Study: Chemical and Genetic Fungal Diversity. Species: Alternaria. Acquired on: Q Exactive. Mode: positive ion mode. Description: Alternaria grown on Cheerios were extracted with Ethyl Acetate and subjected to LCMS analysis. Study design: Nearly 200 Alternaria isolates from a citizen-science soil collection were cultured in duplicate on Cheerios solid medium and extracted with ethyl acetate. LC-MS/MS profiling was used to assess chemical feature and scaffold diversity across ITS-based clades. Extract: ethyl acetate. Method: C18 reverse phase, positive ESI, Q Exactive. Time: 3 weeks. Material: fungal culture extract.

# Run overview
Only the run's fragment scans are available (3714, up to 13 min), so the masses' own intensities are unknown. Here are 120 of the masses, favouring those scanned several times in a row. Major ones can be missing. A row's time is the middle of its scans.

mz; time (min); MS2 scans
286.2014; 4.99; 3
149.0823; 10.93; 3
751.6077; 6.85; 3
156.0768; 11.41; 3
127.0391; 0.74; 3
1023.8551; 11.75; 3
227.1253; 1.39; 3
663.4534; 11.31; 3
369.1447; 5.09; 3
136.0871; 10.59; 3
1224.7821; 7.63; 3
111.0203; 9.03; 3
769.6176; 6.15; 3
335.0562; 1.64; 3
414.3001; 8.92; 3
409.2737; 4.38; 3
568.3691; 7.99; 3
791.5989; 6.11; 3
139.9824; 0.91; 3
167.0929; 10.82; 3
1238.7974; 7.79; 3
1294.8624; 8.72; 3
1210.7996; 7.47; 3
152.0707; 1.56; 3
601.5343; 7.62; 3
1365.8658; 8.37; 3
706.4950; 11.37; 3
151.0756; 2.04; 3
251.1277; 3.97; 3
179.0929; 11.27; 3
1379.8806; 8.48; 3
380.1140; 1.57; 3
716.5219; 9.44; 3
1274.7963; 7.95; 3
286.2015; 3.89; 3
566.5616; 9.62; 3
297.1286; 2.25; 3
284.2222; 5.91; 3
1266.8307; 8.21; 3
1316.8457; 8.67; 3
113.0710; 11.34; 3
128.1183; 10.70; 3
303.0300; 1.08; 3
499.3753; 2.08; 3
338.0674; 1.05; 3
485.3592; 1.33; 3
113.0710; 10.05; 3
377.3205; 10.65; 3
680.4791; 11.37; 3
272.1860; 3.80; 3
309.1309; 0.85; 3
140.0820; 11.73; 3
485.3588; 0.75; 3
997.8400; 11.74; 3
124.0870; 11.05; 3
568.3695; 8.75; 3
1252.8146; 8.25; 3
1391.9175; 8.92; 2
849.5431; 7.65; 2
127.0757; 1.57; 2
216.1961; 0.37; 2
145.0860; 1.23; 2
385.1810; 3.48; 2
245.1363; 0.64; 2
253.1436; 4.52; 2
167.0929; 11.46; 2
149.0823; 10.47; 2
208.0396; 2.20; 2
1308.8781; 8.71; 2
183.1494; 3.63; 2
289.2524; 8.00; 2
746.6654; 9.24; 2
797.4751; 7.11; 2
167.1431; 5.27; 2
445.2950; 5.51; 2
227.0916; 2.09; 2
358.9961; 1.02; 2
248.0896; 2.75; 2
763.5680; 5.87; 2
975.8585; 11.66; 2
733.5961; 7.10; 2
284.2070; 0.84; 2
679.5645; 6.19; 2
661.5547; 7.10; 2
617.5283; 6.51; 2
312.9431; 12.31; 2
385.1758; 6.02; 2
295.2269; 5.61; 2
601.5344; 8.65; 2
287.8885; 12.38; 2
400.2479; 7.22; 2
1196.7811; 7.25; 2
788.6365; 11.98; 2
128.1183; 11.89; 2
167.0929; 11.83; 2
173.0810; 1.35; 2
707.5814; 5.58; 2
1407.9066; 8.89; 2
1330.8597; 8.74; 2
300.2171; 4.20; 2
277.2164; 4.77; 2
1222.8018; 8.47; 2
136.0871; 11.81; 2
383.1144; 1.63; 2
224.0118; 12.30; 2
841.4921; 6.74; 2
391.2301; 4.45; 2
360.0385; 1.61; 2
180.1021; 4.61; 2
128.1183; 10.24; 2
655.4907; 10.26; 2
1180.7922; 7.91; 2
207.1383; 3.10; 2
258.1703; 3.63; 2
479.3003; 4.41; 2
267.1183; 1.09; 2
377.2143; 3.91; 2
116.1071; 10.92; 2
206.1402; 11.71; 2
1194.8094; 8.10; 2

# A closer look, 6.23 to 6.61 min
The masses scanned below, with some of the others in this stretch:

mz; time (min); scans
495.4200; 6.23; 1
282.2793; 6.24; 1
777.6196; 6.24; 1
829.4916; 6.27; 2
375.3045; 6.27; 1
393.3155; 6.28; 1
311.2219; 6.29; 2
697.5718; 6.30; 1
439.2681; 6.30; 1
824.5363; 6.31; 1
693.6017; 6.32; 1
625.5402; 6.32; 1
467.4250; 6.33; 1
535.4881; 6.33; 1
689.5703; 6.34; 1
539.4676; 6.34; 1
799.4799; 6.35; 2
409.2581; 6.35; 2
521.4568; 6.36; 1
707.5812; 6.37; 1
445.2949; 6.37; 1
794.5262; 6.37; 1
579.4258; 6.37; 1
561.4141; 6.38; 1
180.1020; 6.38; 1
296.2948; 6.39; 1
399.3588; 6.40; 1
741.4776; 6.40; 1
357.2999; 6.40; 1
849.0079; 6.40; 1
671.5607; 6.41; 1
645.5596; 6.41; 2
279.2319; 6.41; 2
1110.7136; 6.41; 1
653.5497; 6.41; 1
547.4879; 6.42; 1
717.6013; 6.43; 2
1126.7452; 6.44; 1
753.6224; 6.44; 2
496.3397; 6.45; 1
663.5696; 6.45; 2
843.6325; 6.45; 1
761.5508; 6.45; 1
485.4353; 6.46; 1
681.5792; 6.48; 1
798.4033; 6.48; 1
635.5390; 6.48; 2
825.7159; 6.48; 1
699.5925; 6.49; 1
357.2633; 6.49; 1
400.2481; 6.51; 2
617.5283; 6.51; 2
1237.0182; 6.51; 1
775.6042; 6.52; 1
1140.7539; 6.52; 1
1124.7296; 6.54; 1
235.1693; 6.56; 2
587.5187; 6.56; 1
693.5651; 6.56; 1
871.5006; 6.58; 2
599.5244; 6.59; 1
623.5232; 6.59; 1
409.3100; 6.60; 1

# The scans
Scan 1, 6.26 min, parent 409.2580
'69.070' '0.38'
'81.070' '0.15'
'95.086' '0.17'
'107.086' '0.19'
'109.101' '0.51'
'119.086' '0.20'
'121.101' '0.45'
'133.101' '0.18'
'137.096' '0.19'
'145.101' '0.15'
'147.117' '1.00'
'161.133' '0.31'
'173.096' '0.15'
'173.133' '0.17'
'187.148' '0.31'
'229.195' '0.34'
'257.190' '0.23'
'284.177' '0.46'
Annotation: C23H37O6+; most likely C23H36O6 as [M+H]+. No structure assigned.
Fragment ions: 257.190 = C18H25O+; 229.195 = C17H25+; 187.148 = C14H19+; 173.133 = C13H17+; 173.096 = C12H13O+; 161.133 = C12H17+; 145.101 = C11H13+; 137.096 = C9H13O+; 119.086 = C9H11+; 109.101 = C8H13+; 107.086 = C8H11+; 95.086 = C7H11+; 81.070 = C6H9+; 69.070 = C5H9+

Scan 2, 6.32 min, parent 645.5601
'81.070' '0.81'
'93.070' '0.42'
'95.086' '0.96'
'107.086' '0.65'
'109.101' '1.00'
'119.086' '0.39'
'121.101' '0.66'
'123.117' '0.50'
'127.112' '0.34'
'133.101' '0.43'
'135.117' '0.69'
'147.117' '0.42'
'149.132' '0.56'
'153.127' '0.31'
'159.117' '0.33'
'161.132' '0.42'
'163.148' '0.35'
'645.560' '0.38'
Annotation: Precursor ion composition C45H73O2+; no structure assigned.
Fragment ions: 645.560 = C45H73O2+ (precursor); 163.148 = C12H19+; 161.132 = C12H17+; 159.117 = C12H15+; 153.127 = C10H17O+; 149.132 = C11H17+; 127.112 = C8H15O+; 119.086 = C9H11+; 109.101 = C8H13+; 107.086 = C8H11+; 95.086 = C7H11+; 93.070 = C7H9+; 81.070 = C6H9+

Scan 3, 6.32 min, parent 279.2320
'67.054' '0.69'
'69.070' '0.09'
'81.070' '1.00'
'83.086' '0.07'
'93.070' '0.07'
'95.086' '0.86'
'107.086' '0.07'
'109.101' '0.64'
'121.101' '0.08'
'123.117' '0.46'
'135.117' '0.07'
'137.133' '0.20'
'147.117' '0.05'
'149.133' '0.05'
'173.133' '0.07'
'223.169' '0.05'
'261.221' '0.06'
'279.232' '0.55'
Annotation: The ion is C18H31O2+. Class: Fatty Acyls. May be an in-source fragment.
Fragment ions: 279.232 = C18H31O2+ (precursor); 261.221 = C18H29O+ (H2O lost); 223.169 = C14H23O2+ (C4H8 lost); 149.133 = C11H17+; 137.133 = C10H17+; 109.101 = C8H13+; 107.086 = C8H11+; 95.086 = C7H11+; 93.070 = C7H9+; 83.086 = C6H11+; 81.070 = C6H9+; 69.070 = C5H9+; 67.054 = C5H7+

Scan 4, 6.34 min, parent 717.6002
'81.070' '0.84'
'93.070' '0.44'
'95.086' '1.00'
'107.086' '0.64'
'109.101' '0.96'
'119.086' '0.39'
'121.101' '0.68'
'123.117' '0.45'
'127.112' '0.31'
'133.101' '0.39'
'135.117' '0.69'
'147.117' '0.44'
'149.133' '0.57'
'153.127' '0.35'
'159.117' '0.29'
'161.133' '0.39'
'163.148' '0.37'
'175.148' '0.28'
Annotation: Fragments with one fitting formula: 163.148 C12H19+, 161.133 C12H17+, 159.117 C12H15+, 153.127 C10H17O+, 149.133 C11H17+, 127.112 C8H15O+, 119.086 C9H11+, 109.101 C8H13+, 107.086 C8H11+, 95.086 C7H11+, 93.070 C7H9+, 81.070 C6H9+. Formula candidates: C40H81N2O8+, score 0.28; C45H81O6+, score 0.18. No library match.

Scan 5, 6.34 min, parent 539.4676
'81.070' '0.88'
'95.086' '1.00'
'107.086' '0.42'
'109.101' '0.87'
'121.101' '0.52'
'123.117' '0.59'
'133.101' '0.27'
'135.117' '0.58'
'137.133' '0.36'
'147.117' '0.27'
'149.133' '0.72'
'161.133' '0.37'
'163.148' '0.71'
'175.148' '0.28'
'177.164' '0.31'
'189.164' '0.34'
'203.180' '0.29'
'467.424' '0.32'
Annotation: Best ion formula, uncertain: C33H63O5+. Another ion of the same compound would help confirm this.
Fragment ions: 467.424 = C33H55O+; 203.180 = C15H23+; 189.164 = C14H21+; 177.164 = C13H21+; 175.148 = C13H19+; 163.148 = C12H19+; 161.133 = C12H17+; 149.133 = C11H17+; 137.133 = C10H17+; 109.101 = C8H13+; 107.086 = C8H11+; 95.086 = C7H11+; 81.070 = C6H9+

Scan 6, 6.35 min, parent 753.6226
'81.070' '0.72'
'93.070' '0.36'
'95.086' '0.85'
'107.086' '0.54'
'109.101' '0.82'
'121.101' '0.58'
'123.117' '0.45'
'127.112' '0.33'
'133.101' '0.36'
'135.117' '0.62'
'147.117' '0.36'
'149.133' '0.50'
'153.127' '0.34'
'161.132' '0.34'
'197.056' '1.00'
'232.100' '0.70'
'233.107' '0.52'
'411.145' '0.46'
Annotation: Fragments with one fitting formula: 161.132 C12H17+, 153.127 C10H17O+, 149.133 C11H17+, 127.112 C8H15O+, 109.101 C8H13+, 107.086 C8H11+, 95.086 C7H11+, 93.070 C7H9+, 81.070 C6H9+. Formula: undetermined. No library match.

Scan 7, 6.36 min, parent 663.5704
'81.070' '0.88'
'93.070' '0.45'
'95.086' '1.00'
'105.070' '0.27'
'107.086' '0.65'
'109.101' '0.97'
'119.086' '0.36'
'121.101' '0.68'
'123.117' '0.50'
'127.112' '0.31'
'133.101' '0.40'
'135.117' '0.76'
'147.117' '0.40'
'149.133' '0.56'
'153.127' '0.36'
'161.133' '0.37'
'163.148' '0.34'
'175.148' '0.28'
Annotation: Best ion formula, uncertain: C45H75O3+.
Fragment ions: 175.148 = C13H19+; 163.148 = C12H19+; 161.133 = C12H17+; 153.127 = C10H17O+; 149.133 = C11H17+; 127.112 = C8H15O+; 119.086 = C9H11+; 109.101 = C8H13+; 107.086 = C8H11+; 105.070 = C8H9+; 95.086 = C7H11+; 93.070 = C7H9+; 81.070 = C6H9+

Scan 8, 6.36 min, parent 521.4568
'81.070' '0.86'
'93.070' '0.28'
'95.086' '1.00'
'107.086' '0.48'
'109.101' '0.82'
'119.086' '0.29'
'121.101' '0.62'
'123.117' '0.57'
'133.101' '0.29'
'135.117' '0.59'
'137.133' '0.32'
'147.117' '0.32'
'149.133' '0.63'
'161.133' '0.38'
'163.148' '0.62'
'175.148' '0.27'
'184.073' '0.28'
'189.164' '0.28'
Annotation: Best ion formula, uncertain: C33H61O4+.
Fragment ions: 189.164 = C14H21+; 175.148 = C13H19+; 163.148 = C12H19+; 161.133 = C12H17+; 149.133 = C11H17+; 137.133 = C10H17+; 119.086 = C9H11+; 109.101 = C8H13+; 107.086 = C8H11+; 95.086 = C7H11+; 93.070 = C7H9+; 81.070 = C6H9+

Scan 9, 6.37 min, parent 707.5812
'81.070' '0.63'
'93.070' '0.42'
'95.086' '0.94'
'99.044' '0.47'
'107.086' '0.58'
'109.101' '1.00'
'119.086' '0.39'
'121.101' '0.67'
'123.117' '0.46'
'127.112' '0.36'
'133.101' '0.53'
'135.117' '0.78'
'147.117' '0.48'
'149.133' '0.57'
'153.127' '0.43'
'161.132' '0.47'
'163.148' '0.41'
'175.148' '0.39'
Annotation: Formula candidates: C43H79O7+, score 0.80. Top candidate: [M+H]+ of C43H78O7. Assuming C43H79O7+: fragments: 175.148 C13H19+, 163.148 C12H19+, 161.132 C12H17+, 153.127 C10H17O+, 149.133 C11H17+, 127.112 C8H15O+, 119.086 C9H11+, 109.101 C8H13+, 107.086 C8H11+, 99.044 C5H7O2+, 95.086 C7H11+, 93.070 C7H9+, 81.070 C6H9+. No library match.

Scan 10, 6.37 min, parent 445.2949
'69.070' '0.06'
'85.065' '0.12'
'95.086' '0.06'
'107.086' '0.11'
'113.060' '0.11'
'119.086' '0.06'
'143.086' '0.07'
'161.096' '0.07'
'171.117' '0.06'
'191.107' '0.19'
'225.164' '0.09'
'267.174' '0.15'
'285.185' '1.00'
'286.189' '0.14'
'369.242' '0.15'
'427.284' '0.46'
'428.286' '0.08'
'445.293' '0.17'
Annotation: The ion is C27H41O5+. Class: Steroids and steroid derivatives.
Fragment ions: 445.293 = C27H41O5+ (precursor); 427.284 = C27H39O4+ (H2O lost); 369.242 = C24H33O3+ (C3H8O2 lost); 285.185 = C19H25O2+; 267.174 = C19H23O+; 225.164 = C17H21+; 191.107 = C12H15O2+; 171.117 = C13H15+; 161.096 = C11H13O+; 143.086 = C11H11+; 119.086 = C9H11+; 113.060 = C6H9O2+; 107.086 = C8H11+; 95.086 = C7H11+; 85.065 = C5H9O+; 69.070 = C5H9+

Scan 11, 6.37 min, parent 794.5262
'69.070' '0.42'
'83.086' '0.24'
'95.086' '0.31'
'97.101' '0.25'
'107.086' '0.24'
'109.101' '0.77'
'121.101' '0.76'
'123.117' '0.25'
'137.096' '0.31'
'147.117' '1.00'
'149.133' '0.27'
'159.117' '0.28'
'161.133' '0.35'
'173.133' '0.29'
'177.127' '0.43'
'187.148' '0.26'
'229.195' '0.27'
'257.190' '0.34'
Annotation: [M+NH4]+ of C40H72O14; a weak lead is Roselipin 1B, CCC(C)CC(C)CC(C)C(OC1OC(CO)C(O)C(O)C1O)C(C)C=C(C)C(O)C(C)C=C(C)C(O)C(C)C=C(C)C(=O)OCC(O)C(O)C(O)CO or something close to it. Class: Prenol lipids.
Candidates for C40H72O14 [M+NH4]+, with the chance of each: 35% Roselipin 1B, CCC(C)CC(C)CC(C)C(OC1OC(CO)C(O)C(O)C1O)C(C)C=C(C)C(O)C(C)C=C(C)C(O)C(C)C=C(C)C(=O)OCC(O)C(O)C(O)CO; 4% CCC(C)CC(C)CC(C)C(OC1OC(CO)C(O)C(O)C1O)C(C)C=C(C)CC(C)(O)C=C(C)C(O)C(C)C=C(C)C(=O)OCC(O)C(O)C(O)CO; 61% other
Fragment ions: 257.190 = C18H25O+; 229.195 = C17H25+; 187.148 = C14H19+; 177.127 = C12H17O+; 173.133 = C13H17+; 161.133 = C12H17+; 159.117 = C12H15+; 149.133 = C11H17+; 137.096 = C9H13O+; 109.101 = C8H13+; 107.086 = C8H11+; 97.101 = C7H13+; 95.086 = C7H11+; 83.086 = C6H11+; 69.070 = C5H9+

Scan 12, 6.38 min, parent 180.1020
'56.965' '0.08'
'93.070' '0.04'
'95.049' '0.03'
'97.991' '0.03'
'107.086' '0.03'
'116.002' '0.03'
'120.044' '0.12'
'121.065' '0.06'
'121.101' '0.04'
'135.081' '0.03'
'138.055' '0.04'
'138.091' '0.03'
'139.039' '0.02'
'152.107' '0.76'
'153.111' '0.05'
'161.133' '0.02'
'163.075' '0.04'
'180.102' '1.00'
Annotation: C10H14NO2+; most likely C10H13NO2 as [M+H]+. No structure assigned.
Candidates for C10H13NO2 [M+H]+, with the chance of each: 48% fusaric acid, CCCCc1ccc(C(=O)O)nc1; 52% other
Fragment ions: 180.102 = C10H14NO2+ (precursor); 163.075 = C10H11O2+ (NH3 lost); 152.107 = C9H14NO+ (CO lost); 138.091 = C8H12NO+ (C2H2O lost); 138.055 = C7H8NO2+ (C3H6 lost); 135.081 = C9H11O+ (CH3NO lost); 121.065 = C8H9O+ (C2H5NO lost); 120.044 = C7H6NO+ (C3H8O lost); 107.086 = C8H11+ (C2H3NO2 lost); 93.070 = C7H9+ (C3H5NO2 lost)

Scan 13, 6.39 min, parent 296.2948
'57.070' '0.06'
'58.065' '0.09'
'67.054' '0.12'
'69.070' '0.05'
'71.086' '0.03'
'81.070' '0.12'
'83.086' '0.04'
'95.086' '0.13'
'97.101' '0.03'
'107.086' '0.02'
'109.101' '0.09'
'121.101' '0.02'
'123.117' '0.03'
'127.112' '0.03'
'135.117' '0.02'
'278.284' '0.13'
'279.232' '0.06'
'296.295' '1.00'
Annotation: The ion is C19H38NO+.
Fragment ions: 296.295 = C19H38NO+ (precursor); 278.284 = C19H36N+ (H2O lost); 127.112 = C8H15O+; 109.101 = C8H13+; 107.086 = C8H11+; 97.101 = C7H13+; 95.086 = C7H11+; 83.086 = C6H11+; 81.070 = C6H9+; 71.086 = C5H11+; 69.070 = C5H9+; 67.054 = C5H7+; 58.065 = C3H8N+; 57.070 = C4H9+

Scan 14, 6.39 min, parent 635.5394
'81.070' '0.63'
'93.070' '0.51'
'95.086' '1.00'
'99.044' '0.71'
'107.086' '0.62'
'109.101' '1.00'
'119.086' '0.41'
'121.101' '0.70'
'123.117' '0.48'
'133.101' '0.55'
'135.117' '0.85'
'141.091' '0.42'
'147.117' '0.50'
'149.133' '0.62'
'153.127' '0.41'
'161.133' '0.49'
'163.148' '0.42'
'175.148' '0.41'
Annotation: Formula only (level 4): C43H70O3, [M+H]+.
Fragment ions: 175.148 = C13H19+; 163.148 = C12H19+; 161.133 = C12H17+; 153.127 = C10H17O+; 149.133 = C11H17+; 141.091 = C8H13O2+; 119.086 = C9H11+; 109.101 = C8H13+; 107.086 = C8H11+; 99.044 = C5H7O2+; 95.086 = C7H11+; 93.070 = C7H9+; 81.070 = C6H9+

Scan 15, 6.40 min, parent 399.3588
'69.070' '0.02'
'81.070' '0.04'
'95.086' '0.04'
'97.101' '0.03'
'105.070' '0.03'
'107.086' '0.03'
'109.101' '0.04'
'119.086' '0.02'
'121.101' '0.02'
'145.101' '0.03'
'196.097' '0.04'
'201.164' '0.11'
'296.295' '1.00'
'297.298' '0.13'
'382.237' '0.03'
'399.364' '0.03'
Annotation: C23H47N2O3+; most likely C23H46N2O3 as [M+H]+. No structure assigned.
Candidates for C23H46N2O3 [M+H]+, with the chance of each: 30% pendecamaine, CCCCCCCCCCCCCCCC(=O)NCCC[N+](C)(C)CC(=O)[O-]; 70% other
Fragment ions: 296.295 = C19H38NO+; 201.164 = C15H21+

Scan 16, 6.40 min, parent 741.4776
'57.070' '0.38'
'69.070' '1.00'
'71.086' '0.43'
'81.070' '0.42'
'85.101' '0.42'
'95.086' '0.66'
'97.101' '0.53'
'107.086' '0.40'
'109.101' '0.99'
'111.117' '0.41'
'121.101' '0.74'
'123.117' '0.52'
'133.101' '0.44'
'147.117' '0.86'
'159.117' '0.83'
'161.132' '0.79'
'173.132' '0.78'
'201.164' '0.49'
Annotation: Best ion formula, uncertain: C40H69O12+. Another ion of the same compound would help confirm this.
Fragment ions: 201.164 = C15H21+; 173.132 = C13H17+; 161.132 = C12H17+; 159.117 = C12H15+; 111.117 = C8H15+; 109.101 = C8H13+; 107.086 = C8H11+; 97.101 = C7H13+; 95.086 = C7H11+; 85.101 = C6H13+; 81.070 = C6H9+; 71.086 = C5H11+; 69.070 = C5H9+; 57.070 = C4H9+

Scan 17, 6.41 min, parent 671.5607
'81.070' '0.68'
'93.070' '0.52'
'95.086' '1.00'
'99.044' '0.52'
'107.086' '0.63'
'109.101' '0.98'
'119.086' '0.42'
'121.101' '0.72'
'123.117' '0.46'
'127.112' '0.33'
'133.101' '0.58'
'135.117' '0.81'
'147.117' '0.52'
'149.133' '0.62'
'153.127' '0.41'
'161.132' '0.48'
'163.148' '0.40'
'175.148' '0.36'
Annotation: Formula candidates: C43H75O5+, score 0.86. Top candidate: [M+H]+ of C43H74O5. Assuming C43H75O5+: fragment formulas: 175.148 C13H19+, 163.148 C12H19+, 161.132 C12H17+, 153.127 C10H17O+, 149.133 C11H17+, 127.112 C8H15O+, 119.086 C9H11+, 109.101 C8H13+, 107.086 C8H11+, 99.044 C5H7O2+, 95.086 C7H11+, 93.070 C7H9+, 81.070 C6H9+. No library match.

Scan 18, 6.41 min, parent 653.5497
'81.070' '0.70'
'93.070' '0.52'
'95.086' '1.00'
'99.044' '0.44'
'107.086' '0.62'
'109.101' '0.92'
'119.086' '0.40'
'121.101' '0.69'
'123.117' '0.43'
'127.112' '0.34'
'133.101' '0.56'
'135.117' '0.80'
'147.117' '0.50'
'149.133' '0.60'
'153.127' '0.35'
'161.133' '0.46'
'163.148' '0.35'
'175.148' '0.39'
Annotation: Formula candidates: C43H73O4+, score 0.90. Top candidate: [M+H]+ of C43H72O4. Assuming C43H73O4+: fragments: 175.148 C13H19+, 163.148 C12H19+, 161.133 C12H17+, 153.127 C10H17O+, 149.133 C11H17+, 127.112 C8H15O+, 119.086 C9H11+, 109.101 C8H13+, 107.086 C8H11+, 99.044 C5H7O2+, 95.086 C7H11+, 93.070 C7H9+, 81.070 C6H9+. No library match. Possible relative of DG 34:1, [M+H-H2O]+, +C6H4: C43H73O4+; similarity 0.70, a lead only.

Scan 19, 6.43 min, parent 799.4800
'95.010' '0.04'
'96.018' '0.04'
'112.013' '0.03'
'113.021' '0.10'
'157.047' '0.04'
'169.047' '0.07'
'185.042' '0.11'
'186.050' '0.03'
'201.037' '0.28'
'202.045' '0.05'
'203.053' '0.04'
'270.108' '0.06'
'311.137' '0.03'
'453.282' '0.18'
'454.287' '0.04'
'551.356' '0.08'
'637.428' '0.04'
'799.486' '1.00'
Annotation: Appears at about the same time as scan 11, and together they fit one molecule, C40H72O14, as [M+NH4]+ there and [M+Na]+ here. That would make the ion C40H72NaO14+.
Candidates for C40H72O14 [M+Na]+, with the chance of each: 27% Roselipin 1B, CCC(C)CC(C)CC(C)C(OC1OC(CO)C(O)C(O)C1O)C(C)C=C(C)C(O)C(C)C=C(C)C(O)C(C)C=C(C)C(=O)OCC(O)C(O)C(O)CO; 3% CCC(C)CC(C)CC(C)C(OC1OC(CO)C(O)C(O)C1O)C(C)C=C(C)CC(C)(O)C=C(C)C(O)C(C)C=C(C)C(=O)OCC(O)C(O)C(O)CO; 70% other
Fragment ions: 799.486 = C40H72NaO14+ (precursor); 637.428 = C34H62NaO9+; 551.356 = C29H52NaO8+; 453.282 = C23H42NaO7+; 203.053 = C6H12NaO6+; 201.037 = C6H10NaO6+; 185.042 = C6H10NaO5+; 169.047 = C6H10NaO4+; 157.047 = C5H10NaO4+; 113.021 = C3H6NaO3+; 95.010 = C3H4NaO2+

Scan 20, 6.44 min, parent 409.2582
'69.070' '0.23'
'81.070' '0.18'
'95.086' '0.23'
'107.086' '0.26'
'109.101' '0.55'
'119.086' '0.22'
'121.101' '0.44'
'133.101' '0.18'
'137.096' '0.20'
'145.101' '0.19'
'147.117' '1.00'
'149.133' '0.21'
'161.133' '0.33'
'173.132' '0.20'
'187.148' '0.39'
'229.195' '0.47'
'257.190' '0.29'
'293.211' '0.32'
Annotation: C23H37O6+; most likely C23H36O6 as [M+H]+. No structure assigned.
Fragment ions: 293.211 = C18H29O3+; 257.190 = C18H25O+; 229.195 = C17H25+; 187.148 = C14H19+; 173.132 = C13H17+; 161.133 = C12H17+; 149.133 = C11H17+; 145.101 = C11H13+; 137.096 = C9H13O+; 119.086 = C9H11+; 109.101 = C8H13+; 107.086 = C8H11+; 95.086 = C7H11+; 81.070 = C6H9+; 69.070 = C5H9+

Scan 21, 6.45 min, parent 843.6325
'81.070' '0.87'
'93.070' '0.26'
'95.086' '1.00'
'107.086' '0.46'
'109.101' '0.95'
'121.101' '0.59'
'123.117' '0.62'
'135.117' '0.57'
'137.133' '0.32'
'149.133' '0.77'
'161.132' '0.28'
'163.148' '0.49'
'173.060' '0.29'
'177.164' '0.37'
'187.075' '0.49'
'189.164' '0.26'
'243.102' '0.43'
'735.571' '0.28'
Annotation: Fragments with one fitting formula: 163.148 C12H19+, 161.132 C12H17+, 149.133 C11H17+, 137.133 C10H17+, 109.101 C8H13+, 107.086 C8H11+, 95.086 C7H11+, 93.070 C7H9+, 81.070 C6H9+. Formula: undetermined. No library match.

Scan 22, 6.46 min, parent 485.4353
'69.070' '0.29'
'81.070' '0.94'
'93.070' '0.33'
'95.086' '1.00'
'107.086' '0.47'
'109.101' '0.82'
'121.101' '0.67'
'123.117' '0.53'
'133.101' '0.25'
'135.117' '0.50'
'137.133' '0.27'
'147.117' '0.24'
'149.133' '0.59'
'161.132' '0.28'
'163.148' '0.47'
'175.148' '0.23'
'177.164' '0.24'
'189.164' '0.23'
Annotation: The ion is C33H57O2+.
Fragment ions: 189.164 = C14H21+; 177.164 = C13H21+; 175.148 = C13H19+; 163.148 = C12H19+; 161.132 = C12H17+; 149.133 = C11H17+; 137.133 = C10H17+; 109.101 = C8H13+; 107.086 = C8H11+; 95.086 = C7H11+; 93.070 = C7H9+; 81.070 = C6H9+; 69.070 = C5H9+

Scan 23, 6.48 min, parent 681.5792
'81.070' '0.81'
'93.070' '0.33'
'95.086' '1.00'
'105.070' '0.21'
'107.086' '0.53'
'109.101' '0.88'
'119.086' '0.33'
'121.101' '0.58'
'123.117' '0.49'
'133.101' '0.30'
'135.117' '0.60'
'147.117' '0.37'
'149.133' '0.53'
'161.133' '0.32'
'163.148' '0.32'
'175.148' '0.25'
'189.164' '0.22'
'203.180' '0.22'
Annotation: Best ion formula, uncertain: C45H77O4+. Another ion of the same compound would help confirm this.
Fragment ions: 203.180 = C15H23+; 189.164 = C14H21+; 175.148 = C13H19+; 163.148 = C12H19+; 161.133 = C12H17+; 149.133 = C11H17+; 119.086 = C9H11+; 109.101 = C8H13+; 107.086 = C8H11+; 105.070 = C8H9+; 95.086 = C7H11+; 93.070 = C7H9+; 81.070 = C6H9+

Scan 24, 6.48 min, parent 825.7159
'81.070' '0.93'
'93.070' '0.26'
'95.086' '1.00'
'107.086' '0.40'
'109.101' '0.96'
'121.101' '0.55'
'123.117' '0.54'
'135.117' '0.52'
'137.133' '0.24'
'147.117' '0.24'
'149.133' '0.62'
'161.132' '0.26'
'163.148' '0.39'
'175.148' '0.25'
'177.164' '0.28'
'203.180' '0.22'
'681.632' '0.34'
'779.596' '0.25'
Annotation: Fragments with one fitting formula: 163.148 C12H19+, 161.132 C12H17+, 149.133 C11H17+, 137.133 C10H17+, 109.101 C8H13+, 107.086 C8H11+, 95.086 C7H11+, 93.070 C7H9+, 81.070 C6H9+. Formula: undetermined. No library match.

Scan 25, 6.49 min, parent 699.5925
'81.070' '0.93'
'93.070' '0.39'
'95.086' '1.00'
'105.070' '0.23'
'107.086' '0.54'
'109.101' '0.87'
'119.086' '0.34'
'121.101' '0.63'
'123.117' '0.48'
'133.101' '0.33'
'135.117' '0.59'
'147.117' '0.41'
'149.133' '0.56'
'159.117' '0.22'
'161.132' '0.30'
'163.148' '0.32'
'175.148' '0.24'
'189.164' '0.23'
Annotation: Best ion formula, uncertain: C45H79O5+.
Fragment ions: 189.164 = C14H21+; 175.148 = C13H19+; 163.148 = C12H19+; 161.132 = C12H17+; 159.117 = C12H15+; 149.133 = C11H17+; 119.086 = C9H11+; 109.101 = C8H13+; 107.086 = C8H11+; 105.070 = C8H9+; 95.086 = C7H11+; 93.070 = C7H9+; 81.070 = C6H9+

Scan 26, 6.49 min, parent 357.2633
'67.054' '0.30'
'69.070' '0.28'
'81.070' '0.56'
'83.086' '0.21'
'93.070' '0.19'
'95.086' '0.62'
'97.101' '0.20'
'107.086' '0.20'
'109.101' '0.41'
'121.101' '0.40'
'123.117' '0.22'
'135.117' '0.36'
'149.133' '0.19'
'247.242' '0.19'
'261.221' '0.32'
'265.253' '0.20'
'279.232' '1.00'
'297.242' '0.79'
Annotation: The ion is C20H37O5+.
Fragment ions: 297.242 = C18H33O3+ (C2H4O2 lost); 279.232 = C18H31O2+ (C2H6O3 lost); 265.253 = C18H33O+ (C2H4O4 lost); 261.221 = C18H29O+; 247.242 = C18H31+; 149.133 = C11H17+; 109.101 = C8H13+; 107.086 = C8H11+; 97.101 = C7H13+; 95.086 = C7H11+; 93.070 = C7H9+; 83.086 = C6H11+; 81.070 = C6H9+; 69.070 = C5H9+; 67.054 = C5H7+

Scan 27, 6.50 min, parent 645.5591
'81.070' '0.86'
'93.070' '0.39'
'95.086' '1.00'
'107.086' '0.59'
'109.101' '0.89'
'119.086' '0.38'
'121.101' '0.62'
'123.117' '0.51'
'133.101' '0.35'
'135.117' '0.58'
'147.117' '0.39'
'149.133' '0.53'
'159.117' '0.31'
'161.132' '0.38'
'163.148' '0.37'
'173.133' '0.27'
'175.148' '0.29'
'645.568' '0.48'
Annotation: Formula candidates: C45H73O2+, score 0.88. Assuming C45H73O2+: assigned product ions: 175.148 C13H19+, 173.133 C13H17+, 163.148 C12H19+, 161.132 C12H17+, 159.117 C12H15+, 149.133 C11H17+, 119.086 C9H11+, 109.101 C8H13+, 107.086 C8H11+, 95.086 C7H11+, 93.070 C7H9+, 81.070 C6H9+. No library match.

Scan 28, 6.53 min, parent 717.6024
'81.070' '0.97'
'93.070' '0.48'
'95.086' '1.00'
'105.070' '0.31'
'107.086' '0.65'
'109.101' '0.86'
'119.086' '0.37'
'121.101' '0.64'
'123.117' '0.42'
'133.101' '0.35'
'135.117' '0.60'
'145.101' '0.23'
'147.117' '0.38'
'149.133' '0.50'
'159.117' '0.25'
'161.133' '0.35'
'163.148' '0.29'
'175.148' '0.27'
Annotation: Best ion formula, uncertain: C45H81O6+. Another ion of the same compound would help confirm this.
Fragment ions: 175.148 = C13H19+; 163.148 = C12H19+; 161.133 = C12H17+; 159.117 = C12H15+; 149.133 = C11H17+; 145.101 = C11H13+; 119.086 = C9H11+; 109.101 = C8H13+; 107.086 = C8H11+; 105.070 = C8H9+; 95.086 = C7H11+; 93.070 = C7H9+; 81.070 = C6H9+

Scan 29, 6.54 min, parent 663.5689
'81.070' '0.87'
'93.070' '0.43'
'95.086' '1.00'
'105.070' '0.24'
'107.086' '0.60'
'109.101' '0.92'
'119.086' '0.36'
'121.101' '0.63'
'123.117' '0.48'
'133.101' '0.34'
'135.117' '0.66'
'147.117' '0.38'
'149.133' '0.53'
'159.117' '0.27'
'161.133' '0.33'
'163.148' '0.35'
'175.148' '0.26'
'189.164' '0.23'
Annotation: Best ion formula, uncertain: C45H75O3+.
Fragment ions: 189.164 = C14H21+; 175.148 = C13H19+; 163.148 = C12H19+; 161.133 = C12H17+; 159.117 = C12H15+; 149.133 = C11H17+; 119.086 = C9H11+; 109.101 = C8H13+; 107.086 = C8H11+; 105.070 = C8H9+; 95.086 = C7H11+; 93.070 = C7H9+; 81.070 = C6H9+

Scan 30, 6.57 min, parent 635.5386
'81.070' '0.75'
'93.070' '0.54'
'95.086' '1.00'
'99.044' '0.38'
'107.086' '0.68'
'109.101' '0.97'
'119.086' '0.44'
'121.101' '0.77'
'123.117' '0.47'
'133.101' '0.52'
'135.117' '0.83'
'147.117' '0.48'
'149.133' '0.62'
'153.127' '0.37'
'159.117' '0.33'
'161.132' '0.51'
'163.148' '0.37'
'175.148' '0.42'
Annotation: Formula candidates: C43H71O3+, score 0.75. Top candidate: [M+H]+ of C43H70O3. Assuming C43H71O3+: assigned ions: 175.148 C13H19+, 163.148 C12H19+, 161.132 C12H17+, 159.117 C12H15+, 153.127 C10H17O+, 149.133 C11H17+, 119.086 C9H11+, 109.101 C8H13+, 107.086 C8H11+, 99.044 C5H7O2+, 95.086 C7H11+, 93.070 C7H9+, 81.070 C6H9+. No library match.

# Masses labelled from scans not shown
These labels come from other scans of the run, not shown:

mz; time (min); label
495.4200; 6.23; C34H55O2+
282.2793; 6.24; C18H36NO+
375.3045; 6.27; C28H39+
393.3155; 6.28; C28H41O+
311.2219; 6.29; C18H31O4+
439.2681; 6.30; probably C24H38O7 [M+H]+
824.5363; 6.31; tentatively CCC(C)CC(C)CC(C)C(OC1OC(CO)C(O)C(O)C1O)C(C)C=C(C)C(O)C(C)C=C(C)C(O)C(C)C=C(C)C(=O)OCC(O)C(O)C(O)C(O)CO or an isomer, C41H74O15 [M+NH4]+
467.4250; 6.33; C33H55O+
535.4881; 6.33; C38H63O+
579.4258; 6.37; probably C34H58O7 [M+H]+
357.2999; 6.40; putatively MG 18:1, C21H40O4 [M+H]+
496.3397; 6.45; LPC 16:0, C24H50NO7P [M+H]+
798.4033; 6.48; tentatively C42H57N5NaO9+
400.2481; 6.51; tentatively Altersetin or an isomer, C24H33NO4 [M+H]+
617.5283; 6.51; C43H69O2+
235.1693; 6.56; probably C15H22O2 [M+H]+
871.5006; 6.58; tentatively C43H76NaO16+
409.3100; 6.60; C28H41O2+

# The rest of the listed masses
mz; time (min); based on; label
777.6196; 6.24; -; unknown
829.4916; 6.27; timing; probably [M+Na]+ of the molecule that gives 824.5363 (C41H74O15)
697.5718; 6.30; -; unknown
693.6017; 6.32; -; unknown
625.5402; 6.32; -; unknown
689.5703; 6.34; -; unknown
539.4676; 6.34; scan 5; tentatively C33H63O5+
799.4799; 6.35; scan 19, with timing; probably [M+Na]+ of the molecule that gives 794.5262 (tentatively Roselipin 1B or an isomer)
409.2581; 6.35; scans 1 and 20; probably C23H36O6 [M+H]+
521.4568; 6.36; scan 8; tentatively C33H61O4+
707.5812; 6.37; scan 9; unknown
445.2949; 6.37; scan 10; C27H41O5+
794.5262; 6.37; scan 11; tentatively Roselipin 1B or an isomer, C40H72O14 [M+NH4]+
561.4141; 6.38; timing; probably [M+H-H2O]+ of the molecule that gives 579.4258 (C34H58O7)
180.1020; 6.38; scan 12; probably C10H13NO2 [M+H]+
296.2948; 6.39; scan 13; C19H38NO+
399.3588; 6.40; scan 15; probably C23H46N2O3 [M+H]+
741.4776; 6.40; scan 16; tentatively C40H69O12+
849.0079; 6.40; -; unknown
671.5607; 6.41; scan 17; unknown
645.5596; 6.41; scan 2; C45H73O2+
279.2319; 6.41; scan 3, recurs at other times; C18H31O2+ (perhaps background, or a peak's tail)
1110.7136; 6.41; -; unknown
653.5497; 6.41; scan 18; unknown
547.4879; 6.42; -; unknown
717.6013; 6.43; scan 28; tentatively C45H81O6+
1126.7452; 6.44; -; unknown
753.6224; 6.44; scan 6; unknown
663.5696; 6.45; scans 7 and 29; tentatively C45H75O3+
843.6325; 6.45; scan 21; unknown
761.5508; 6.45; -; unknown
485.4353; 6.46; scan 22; C33H57O2+
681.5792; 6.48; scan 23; tentatively C45H77O4+
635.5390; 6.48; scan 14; probably C43H70O3 [M+H]+
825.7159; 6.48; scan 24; unknown
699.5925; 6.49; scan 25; tentatively C45H79O5+
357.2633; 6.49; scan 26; C20H37O5+
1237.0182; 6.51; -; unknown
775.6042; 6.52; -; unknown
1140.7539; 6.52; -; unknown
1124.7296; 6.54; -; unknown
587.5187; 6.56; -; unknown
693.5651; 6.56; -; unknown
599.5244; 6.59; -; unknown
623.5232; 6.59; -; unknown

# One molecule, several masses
- At 6.31 min, 2 masses probably come from one molecule, tentatively CCC(C)CC(C)CC(C)C(OC1OC(CO)C(O)C(O)C1O)C(C)C=C(C)C(O)C(C)C=C(C)C(O)C(C)C=C(C)C(=O)OCC(O)C(O)C(O)C(O)CO or an isomer (C41H74O15): 824.5363 [M+NH4]+ and 829.4916 [M+Na]+.
- At 6.37 min, 2 masses probably come from one molecule, tentatively Roselipin 1B or an isomer (C40H72O14): 794.5262 [M+NH4]+ and 799.4799 [M+Na]+.
- At 6.37 min, 2 masses probably come from one molecule, C34H58O7: 579.4258 [M+H]+ and 561.4141 [M+H-H2O]+.